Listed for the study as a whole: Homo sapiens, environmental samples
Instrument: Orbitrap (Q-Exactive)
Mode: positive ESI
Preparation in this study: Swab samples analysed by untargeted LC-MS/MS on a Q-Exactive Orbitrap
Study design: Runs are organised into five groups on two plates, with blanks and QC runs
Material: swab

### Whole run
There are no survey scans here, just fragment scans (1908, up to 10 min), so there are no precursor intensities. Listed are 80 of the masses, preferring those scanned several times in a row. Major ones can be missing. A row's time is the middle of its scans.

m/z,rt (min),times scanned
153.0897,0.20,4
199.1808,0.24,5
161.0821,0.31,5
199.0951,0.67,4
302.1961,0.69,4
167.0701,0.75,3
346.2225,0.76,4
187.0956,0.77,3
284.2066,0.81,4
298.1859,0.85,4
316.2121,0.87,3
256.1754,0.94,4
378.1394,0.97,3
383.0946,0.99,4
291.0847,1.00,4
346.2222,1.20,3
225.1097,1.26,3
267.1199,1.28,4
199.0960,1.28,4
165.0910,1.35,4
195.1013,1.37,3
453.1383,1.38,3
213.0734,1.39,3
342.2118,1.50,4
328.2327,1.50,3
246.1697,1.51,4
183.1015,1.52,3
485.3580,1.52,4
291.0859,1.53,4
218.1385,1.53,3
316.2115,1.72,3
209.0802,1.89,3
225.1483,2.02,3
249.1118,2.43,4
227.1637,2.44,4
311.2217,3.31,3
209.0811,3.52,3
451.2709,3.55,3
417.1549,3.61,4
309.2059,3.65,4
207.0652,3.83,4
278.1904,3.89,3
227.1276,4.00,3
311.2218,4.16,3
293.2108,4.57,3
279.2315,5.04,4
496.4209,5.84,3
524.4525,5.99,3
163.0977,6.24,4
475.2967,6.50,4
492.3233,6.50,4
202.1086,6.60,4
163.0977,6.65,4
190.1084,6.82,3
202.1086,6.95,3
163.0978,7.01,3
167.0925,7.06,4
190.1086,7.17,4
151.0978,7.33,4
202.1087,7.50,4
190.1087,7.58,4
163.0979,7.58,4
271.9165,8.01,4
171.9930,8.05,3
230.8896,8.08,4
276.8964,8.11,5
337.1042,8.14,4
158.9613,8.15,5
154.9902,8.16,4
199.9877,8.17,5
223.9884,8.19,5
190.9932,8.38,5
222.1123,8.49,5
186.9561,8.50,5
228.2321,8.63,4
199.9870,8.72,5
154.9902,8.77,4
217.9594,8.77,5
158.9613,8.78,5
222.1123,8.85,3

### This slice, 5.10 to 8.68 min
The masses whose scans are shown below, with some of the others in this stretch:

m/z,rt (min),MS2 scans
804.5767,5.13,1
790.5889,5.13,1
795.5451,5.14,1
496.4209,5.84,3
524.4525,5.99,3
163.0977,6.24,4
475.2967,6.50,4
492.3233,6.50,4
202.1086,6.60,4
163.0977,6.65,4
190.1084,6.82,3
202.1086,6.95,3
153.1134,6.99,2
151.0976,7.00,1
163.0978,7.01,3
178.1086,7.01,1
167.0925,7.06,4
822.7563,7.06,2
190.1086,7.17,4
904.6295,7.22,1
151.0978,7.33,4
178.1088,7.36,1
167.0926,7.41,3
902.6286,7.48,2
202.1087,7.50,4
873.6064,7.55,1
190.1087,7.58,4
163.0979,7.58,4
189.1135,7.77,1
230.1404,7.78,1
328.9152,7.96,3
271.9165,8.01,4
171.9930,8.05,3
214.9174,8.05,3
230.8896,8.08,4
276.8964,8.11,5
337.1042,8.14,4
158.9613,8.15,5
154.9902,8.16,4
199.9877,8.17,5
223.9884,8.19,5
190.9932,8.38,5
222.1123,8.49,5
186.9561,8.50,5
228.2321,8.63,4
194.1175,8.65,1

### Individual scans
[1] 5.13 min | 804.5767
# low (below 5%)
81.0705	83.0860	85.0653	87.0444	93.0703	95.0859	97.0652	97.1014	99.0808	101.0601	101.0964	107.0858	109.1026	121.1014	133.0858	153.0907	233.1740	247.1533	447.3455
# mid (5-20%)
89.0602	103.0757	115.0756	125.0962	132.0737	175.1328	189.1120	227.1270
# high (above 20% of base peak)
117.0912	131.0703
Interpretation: Low-mass fragments fit 131.0703 C6H11O3+, 117.0912 C6H13O2+, 115.0756 C6H11O2+, 103.0757 C5H11O2+, 89.0602 C4H9O2+. No formula scored well. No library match.

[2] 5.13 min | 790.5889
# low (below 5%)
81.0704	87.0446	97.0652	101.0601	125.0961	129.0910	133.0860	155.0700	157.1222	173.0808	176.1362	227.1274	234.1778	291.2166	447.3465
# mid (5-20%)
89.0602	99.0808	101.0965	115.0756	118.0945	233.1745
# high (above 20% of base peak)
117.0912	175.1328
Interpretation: [M+NH4]+ of C39H80O14, probably CC(O)COC(C)COC(C)COC(C)COC(C)COC(C)COC(C)COC(C)COC(C)COC(C)COC(C)COC(C)COC(C)CO. Estimated probability 0.75.
Possible structures for C39H80O14 [M+NH4]+ (probability):
- 0.75 CC(O)COC(C)COC(C)COC(C)COC(C)COC(C)COC(C)COC(C)COC(C)COC(C)COC(C)COC(C)COC(C)CO
- 0.25 other
Fragment ions:
- 233.1745 C12H25O4+
- 175.1328 C9H19O3+
- 117.0912 C6H13O2+
- 115.0756 C6H11O2+
- 101.0965 C6H13O+
- 99.0808 C6H11O+
- 89.0602 C4H9O2+ from *COC(C)CO
- 87.0446 C4H7O2+

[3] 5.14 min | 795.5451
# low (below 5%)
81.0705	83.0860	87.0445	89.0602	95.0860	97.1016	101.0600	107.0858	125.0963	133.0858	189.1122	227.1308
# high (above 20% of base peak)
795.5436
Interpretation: Appears at about the same time as scan 2, and the two masses fit one molecule, C39H80O14, as [M+NH4]+ there and [M+Na]+ here. Tentatively CC(O)COC(C)COC(C)COC(C)COC(C)COC(C)COC(C)COC(C)COC(C)COC(C)COC(C)COC(C)COC(C)CO (C39H80O14, [M+Na]+). Another ion of the same compound would help confirm this. Estimated probability 0.53.
Fragment ions:
- 795.5436 C39H80NaO14+ precursor
- 189.1122 C9H17O4+
- 107.0858 C8H11+
- 101.0600 C5H9O2+
- 97.1016 C7H13+
- 95.0860 C7H11+
- 89.0602 C4H9O2+
- 87.0445 C4H7O2+
- 83.0860 C6H11+
- 81.0705 C6H9+

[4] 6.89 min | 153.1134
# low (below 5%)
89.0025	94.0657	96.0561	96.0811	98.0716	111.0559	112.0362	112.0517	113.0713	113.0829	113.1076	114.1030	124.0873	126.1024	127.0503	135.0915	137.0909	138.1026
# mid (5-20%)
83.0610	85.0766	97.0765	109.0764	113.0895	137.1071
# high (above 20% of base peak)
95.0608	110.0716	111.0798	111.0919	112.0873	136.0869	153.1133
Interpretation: Composition C7H13N4+; not identified further. Estimated probability 1.00.
Fragment ions:
- 153.1133 C7H13N4+ precursor
- 136.0869 C7H10N3+
- 114.1030 C5H12N3+
- 112.0873 C5H10N3+
- 111.0919 C6H11N2+
- 110.0716 C5H8N3+
- 109.0764 C6H9N2+
- 97.0765 C5H9N2+
- 95.0608 C5H7N2+
- 85.0766 C4H9N2+
- 83.0610 C4H7N2+

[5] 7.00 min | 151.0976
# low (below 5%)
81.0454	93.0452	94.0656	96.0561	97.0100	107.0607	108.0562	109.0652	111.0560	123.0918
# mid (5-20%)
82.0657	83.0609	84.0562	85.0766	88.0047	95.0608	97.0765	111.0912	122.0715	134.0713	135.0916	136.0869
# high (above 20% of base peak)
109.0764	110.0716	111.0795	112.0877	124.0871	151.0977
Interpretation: Composition C7H11N4+; not identified further. Estimated probability 0.99.
Fragment ions:
- 151.0977 C7H11N4+ precursor
- 134.0713 C7H8N3+
- 124.0871 C6H10N3+
- 122.0715 C6H8N3+
- 112.0877 C5H10N3+
- 111.0912 C6H11N2+
- 110.0716 C5H8N3+
- 109.0764 C6H9N2+
- 107.0607 C6H7N2+
- 97.0765 C5H9N2+
- 95.0608 C5H7N2+
- 93.0452 C5H5N2+
- 85.0766 C4H9N2+
- 84.0562 C3H6N3+
- 83.0609 C4H7N2+
- 82.0657 C5H8N+

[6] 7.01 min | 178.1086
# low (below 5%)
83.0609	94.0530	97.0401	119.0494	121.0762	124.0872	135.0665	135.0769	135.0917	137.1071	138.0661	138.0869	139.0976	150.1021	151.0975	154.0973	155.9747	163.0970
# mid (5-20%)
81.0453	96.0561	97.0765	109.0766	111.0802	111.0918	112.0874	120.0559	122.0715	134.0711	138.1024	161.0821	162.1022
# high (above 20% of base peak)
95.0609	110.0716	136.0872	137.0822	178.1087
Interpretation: Composition C8H12N5+; not identified further. Estimated probability 1.00.
Fragment ions:
- 178.1087 C8H12N5+ precursor
- 161.0821 C8H9N4+
- 138.1024 C7H12N3+
- 137.0822 C6H9N4+
- 136.0872 C7H10N3+
- 134.0711 C7H8N3+
- 124.0872 C6H10N3+
- 122.0715 C6H8N3+
- 121.0762 C7H9N2+
- 120.0559 C6H6N3+
- 112.0874 C5H10N3+
- 111.0918 C6H11N2+
- 110.0716 C5H8N3+
- 109.0766 C6H9N2+
- 97.0765 C5H9N2+
- 96.0561 C4H6N3+
- 95.0609 C5H7N2+
- 81.0453 C4H5N2+

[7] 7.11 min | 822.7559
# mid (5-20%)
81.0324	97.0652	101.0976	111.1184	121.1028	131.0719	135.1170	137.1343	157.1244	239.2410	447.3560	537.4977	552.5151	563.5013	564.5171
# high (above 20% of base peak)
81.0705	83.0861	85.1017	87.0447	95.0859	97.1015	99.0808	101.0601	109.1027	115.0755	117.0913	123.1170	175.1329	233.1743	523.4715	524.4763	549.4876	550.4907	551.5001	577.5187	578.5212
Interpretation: Lipid: TG 48:1 (C51H96O6, [M+NH4]+).
Fragment ions:
- 577.5187 C37H69O4+
- 563.5013 C36H67O4+
- 549.4876 C35H65O4+
- 523.4715 C33H63O4+
- 233.1743 C12H25O4+
- 175.1329 C9H19O3+
- 135.1170 C10H15+
- 123.1170 C9H15+
- 117.0913 C6H13O2+
- 115.0755 C6H11O2+
- 101.0601 C5H9O2+
- 99.0808 C6H11O+
- 97.1015 C7H13+
- 97.0652 C6H9O+
- 95.0859 C7H11+
- 87.0447 C4H7O2+
- 85.1017 C6H13+
- 83.0861 C6H11+
- 81.0705 C6H9+

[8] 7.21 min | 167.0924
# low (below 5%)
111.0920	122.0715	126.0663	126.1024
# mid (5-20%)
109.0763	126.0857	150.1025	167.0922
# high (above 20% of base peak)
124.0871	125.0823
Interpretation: Likely formula C7H10N4O ([M+H]+, ion C7H11N4O+). Estimated probability 0.95. Likely class: Organonitrogen compounds.
Possible structures for C7H10N4O [M+H]+ (probability):
- 0.06 CC(=O)Nc1nc(C)nc(C)n1 (in silico)
- 0.05 CC(=O)Nc1nnc(C)c(C)n1 (in silico)
- 0.04 N-[6-(methylamino)pyrimidin-4-yl]acetamide, CNc1cc(NC(C)=O)ncn1
- 0.85 other
Fragment ions:
- 167.0922 C7H11N4O+ precursor
- 125.0823 C5H9N4+
- 124.0871 C6H10N3+
- 109.0763 C6H9N2+

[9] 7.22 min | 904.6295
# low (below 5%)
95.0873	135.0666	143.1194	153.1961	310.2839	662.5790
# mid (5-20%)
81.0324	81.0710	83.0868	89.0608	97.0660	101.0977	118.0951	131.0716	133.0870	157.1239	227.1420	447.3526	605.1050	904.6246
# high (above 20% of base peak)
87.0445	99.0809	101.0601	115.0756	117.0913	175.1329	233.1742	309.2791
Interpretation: Low-mass fragments fit 117.0913 C6H13O2+, 115.0756 C6H11O2+, 101.0601 C5H9O2+, 99.0809 C6H11O+, 87.0445 C4H7O2+. No formula scored well. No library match.

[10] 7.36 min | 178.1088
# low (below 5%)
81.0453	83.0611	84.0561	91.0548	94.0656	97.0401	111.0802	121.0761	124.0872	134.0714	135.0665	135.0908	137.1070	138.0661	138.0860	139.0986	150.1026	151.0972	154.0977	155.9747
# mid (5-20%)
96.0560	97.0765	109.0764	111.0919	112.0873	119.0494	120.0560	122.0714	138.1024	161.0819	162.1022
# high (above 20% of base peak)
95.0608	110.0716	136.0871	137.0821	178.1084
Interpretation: Composition C8H12N5+; not identified further. Estimated probability 1.00.
Fragment ions:
- 178.1084 C8H12N5+ precursor
- 161.0819 C8H9N4+
- 138.1024 C7H12N3+
- 137.0821 C6H9N4+
- 136.0871 C7H10N3+
- 124.0872 C6H10N3+
- 122.0714 C6H8N3+
- 120.0560 C6H6N3+
- 112.0873 C5H10N3+
- 111.0919 C6H11N2+
- 110.0716 C5H8N3+
- 109.0764 C6H9N2+
- 97.0765 C5H9N2+
- 96.0560 C4H6N3+
- 95.0608 C5H7N2+
- 81.0453 C4H5N2+

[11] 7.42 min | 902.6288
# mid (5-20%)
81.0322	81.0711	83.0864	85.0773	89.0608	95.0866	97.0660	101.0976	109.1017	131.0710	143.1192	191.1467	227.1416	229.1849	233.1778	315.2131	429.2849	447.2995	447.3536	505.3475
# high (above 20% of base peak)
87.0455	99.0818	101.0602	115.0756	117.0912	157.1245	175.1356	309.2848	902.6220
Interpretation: Low-mass fragments fit 131.0710 C6H11O3+, 117.0912 C6H13O2+, 115.0756 C6H11O2+, 109.1017 C8H13+, 101.0602 C5H9O2+. No formula scored well. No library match.

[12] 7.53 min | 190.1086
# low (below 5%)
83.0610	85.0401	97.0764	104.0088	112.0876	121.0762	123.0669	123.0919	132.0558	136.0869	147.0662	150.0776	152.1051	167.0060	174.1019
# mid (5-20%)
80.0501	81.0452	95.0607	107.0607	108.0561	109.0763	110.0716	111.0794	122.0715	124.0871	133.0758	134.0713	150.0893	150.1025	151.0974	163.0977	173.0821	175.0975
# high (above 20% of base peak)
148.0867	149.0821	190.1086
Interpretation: Composition C9H12N5+; not identified further. Estimated probability 0.97.
Fragment ions:
- 190.1086 C9H12N5+ precursor
- 173.0821 C9H9N4+
- 163.0977 C8H11N4+
- 151.0974 C7H11N4+
- 150.1025 C8H12N3+
- 150.0893 C7H10N4+•
- 149.0821 C7H9N4+
- 148.0867 C8H10N3+
- 136.0869 C7H10N3+
- 134.0713 C7H8N3+
- 124.0871 C6H10N3+
- 122.0715 C6H8N3+
- 112.0876 C5H10N3+
- 110.0716 C5H8N3+
- 109.0763 C6H9N2+
- 108.0561 C5H6N3+
- 107.0607 C6H7N2+
- 97.0764 C5H9N2+
- 95.0607 C5H7N2+
- 83.0610 C4H7N2+
- 81.0452 C4H5N2+
- 80.0501 C5H6N+

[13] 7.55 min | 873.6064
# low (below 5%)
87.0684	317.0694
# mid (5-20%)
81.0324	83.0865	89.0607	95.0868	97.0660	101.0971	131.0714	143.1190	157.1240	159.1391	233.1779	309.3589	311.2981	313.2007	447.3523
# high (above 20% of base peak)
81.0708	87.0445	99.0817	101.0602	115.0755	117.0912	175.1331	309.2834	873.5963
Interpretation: Low-mass fragments fit 117.0912 C6H13O2+, 115.0755 C6H11O2+, 101.0602 C5H9O2+, 87.0445 C4H7O2+. No formula scored well. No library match.

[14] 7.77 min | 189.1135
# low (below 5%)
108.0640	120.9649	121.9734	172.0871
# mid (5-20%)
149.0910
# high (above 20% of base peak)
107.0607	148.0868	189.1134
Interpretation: Composition C10H13N4+; not identified further. Estimated probability 0.99.
Fragment ions:
- 189.1134 C10H13N4+ precursor
- 148.0868 C8H10N3+
- 107.0607 C6H7N2+

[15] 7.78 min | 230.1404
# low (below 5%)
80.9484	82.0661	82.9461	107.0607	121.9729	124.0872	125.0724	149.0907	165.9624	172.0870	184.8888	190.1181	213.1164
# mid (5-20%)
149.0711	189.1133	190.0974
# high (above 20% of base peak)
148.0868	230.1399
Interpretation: Composition C12H16N5+; not identified further. Estimated probability 0.94.
Fragment ions:
- 230.1399 C12H16N5+ precursor
- 189.1133 C10H13N4+
- 172.0870 C10H10N3+
- 148.0868 C8H10N3+
- 124.0872 C6H10N3+
- 107.0607 C6H7N2+

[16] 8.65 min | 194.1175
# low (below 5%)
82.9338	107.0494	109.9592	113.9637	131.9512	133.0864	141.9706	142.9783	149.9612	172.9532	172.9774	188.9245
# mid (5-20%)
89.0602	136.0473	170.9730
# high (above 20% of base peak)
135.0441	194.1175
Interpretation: Composition C11H16NO2+; not identified further. Estimated probability 0.99.
Fragment ions:
- 194.1175 C11H16NO2+ precursor
- 135.0441 C8H7O2+
- 107.0494 C7H7O+

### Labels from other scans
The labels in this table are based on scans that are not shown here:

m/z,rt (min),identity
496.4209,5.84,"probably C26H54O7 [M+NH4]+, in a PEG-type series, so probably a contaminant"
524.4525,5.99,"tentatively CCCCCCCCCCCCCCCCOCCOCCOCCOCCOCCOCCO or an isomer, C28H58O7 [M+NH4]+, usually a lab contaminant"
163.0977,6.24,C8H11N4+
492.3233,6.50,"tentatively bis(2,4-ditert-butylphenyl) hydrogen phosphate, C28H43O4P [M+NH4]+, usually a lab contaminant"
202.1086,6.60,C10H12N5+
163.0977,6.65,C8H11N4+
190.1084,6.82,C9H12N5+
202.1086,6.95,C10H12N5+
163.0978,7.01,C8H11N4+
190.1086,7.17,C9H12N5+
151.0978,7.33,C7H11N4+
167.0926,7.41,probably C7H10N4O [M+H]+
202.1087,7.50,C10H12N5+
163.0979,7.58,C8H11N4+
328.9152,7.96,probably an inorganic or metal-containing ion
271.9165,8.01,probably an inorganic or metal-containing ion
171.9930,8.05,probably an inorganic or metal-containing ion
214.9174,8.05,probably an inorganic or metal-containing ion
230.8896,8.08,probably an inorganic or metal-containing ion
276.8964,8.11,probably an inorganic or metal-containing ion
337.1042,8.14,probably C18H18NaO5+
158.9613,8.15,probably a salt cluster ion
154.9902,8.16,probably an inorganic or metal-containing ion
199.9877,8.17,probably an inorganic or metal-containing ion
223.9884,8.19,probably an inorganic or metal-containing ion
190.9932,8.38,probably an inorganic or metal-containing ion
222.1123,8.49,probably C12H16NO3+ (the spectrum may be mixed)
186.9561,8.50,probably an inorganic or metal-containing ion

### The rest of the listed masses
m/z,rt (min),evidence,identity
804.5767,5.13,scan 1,unlabelled
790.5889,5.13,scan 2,"likely CC(O)COC(C)COC(C)COC(C)COC(C)COC(C)COC(C)COC(C)COC(C)COC(C)COC(C)COC(C)COC(C)CO, C39H80O14 [M+NH4]+, usually a lab contaminant"
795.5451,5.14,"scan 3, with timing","probably [M+Na]+ of the molecule that gives 790.5889 (C39H80O14), usually a lab contaminant"
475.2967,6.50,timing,"probably [M+H]+ of the molecule that gives 492.3233 (C28H43O4P), usually a lab contaminant"
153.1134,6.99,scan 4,C7H13N4+
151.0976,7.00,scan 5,C7H11N4+
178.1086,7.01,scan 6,C8H12N5+
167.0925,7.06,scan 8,probably C7H10N4O [M+H]+
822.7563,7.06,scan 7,"TG 48:1, C51H96O6 [M+NH4]+"
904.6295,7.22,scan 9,unlabelled
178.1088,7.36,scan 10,C8H12N5+
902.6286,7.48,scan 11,unlabelled
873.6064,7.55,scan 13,unlabelled
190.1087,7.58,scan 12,C9H12N5+
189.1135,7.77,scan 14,C10H13N4+
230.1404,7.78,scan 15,C12H16N5+
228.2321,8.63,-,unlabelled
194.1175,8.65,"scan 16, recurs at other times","C11H16NO2+ (perhaps background, or a peak's tail)"

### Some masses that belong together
- At 5.13 min, 2 masses probably come from one molecule, likely CC(O)COC(C)COC(C)COC(C)COC(C)COC(C)COC(C)COC(C)COC(C)COC(C)COC(C)COC(C)COC(C)CO (C39H80O14), usually a lab contaminant: 790.5889 [M+NH4]+ and 795.5451 [M+Na]+.
- At 6.50 min, 2 masses probably come from one molecule, tentatively bis(2,4-ditert-butylphenyl) hydrogen phosphate (C28H43O4P), usually a lab contaminant: 492.3233 [M+NH4]+ and 475.2967 [M+H]+.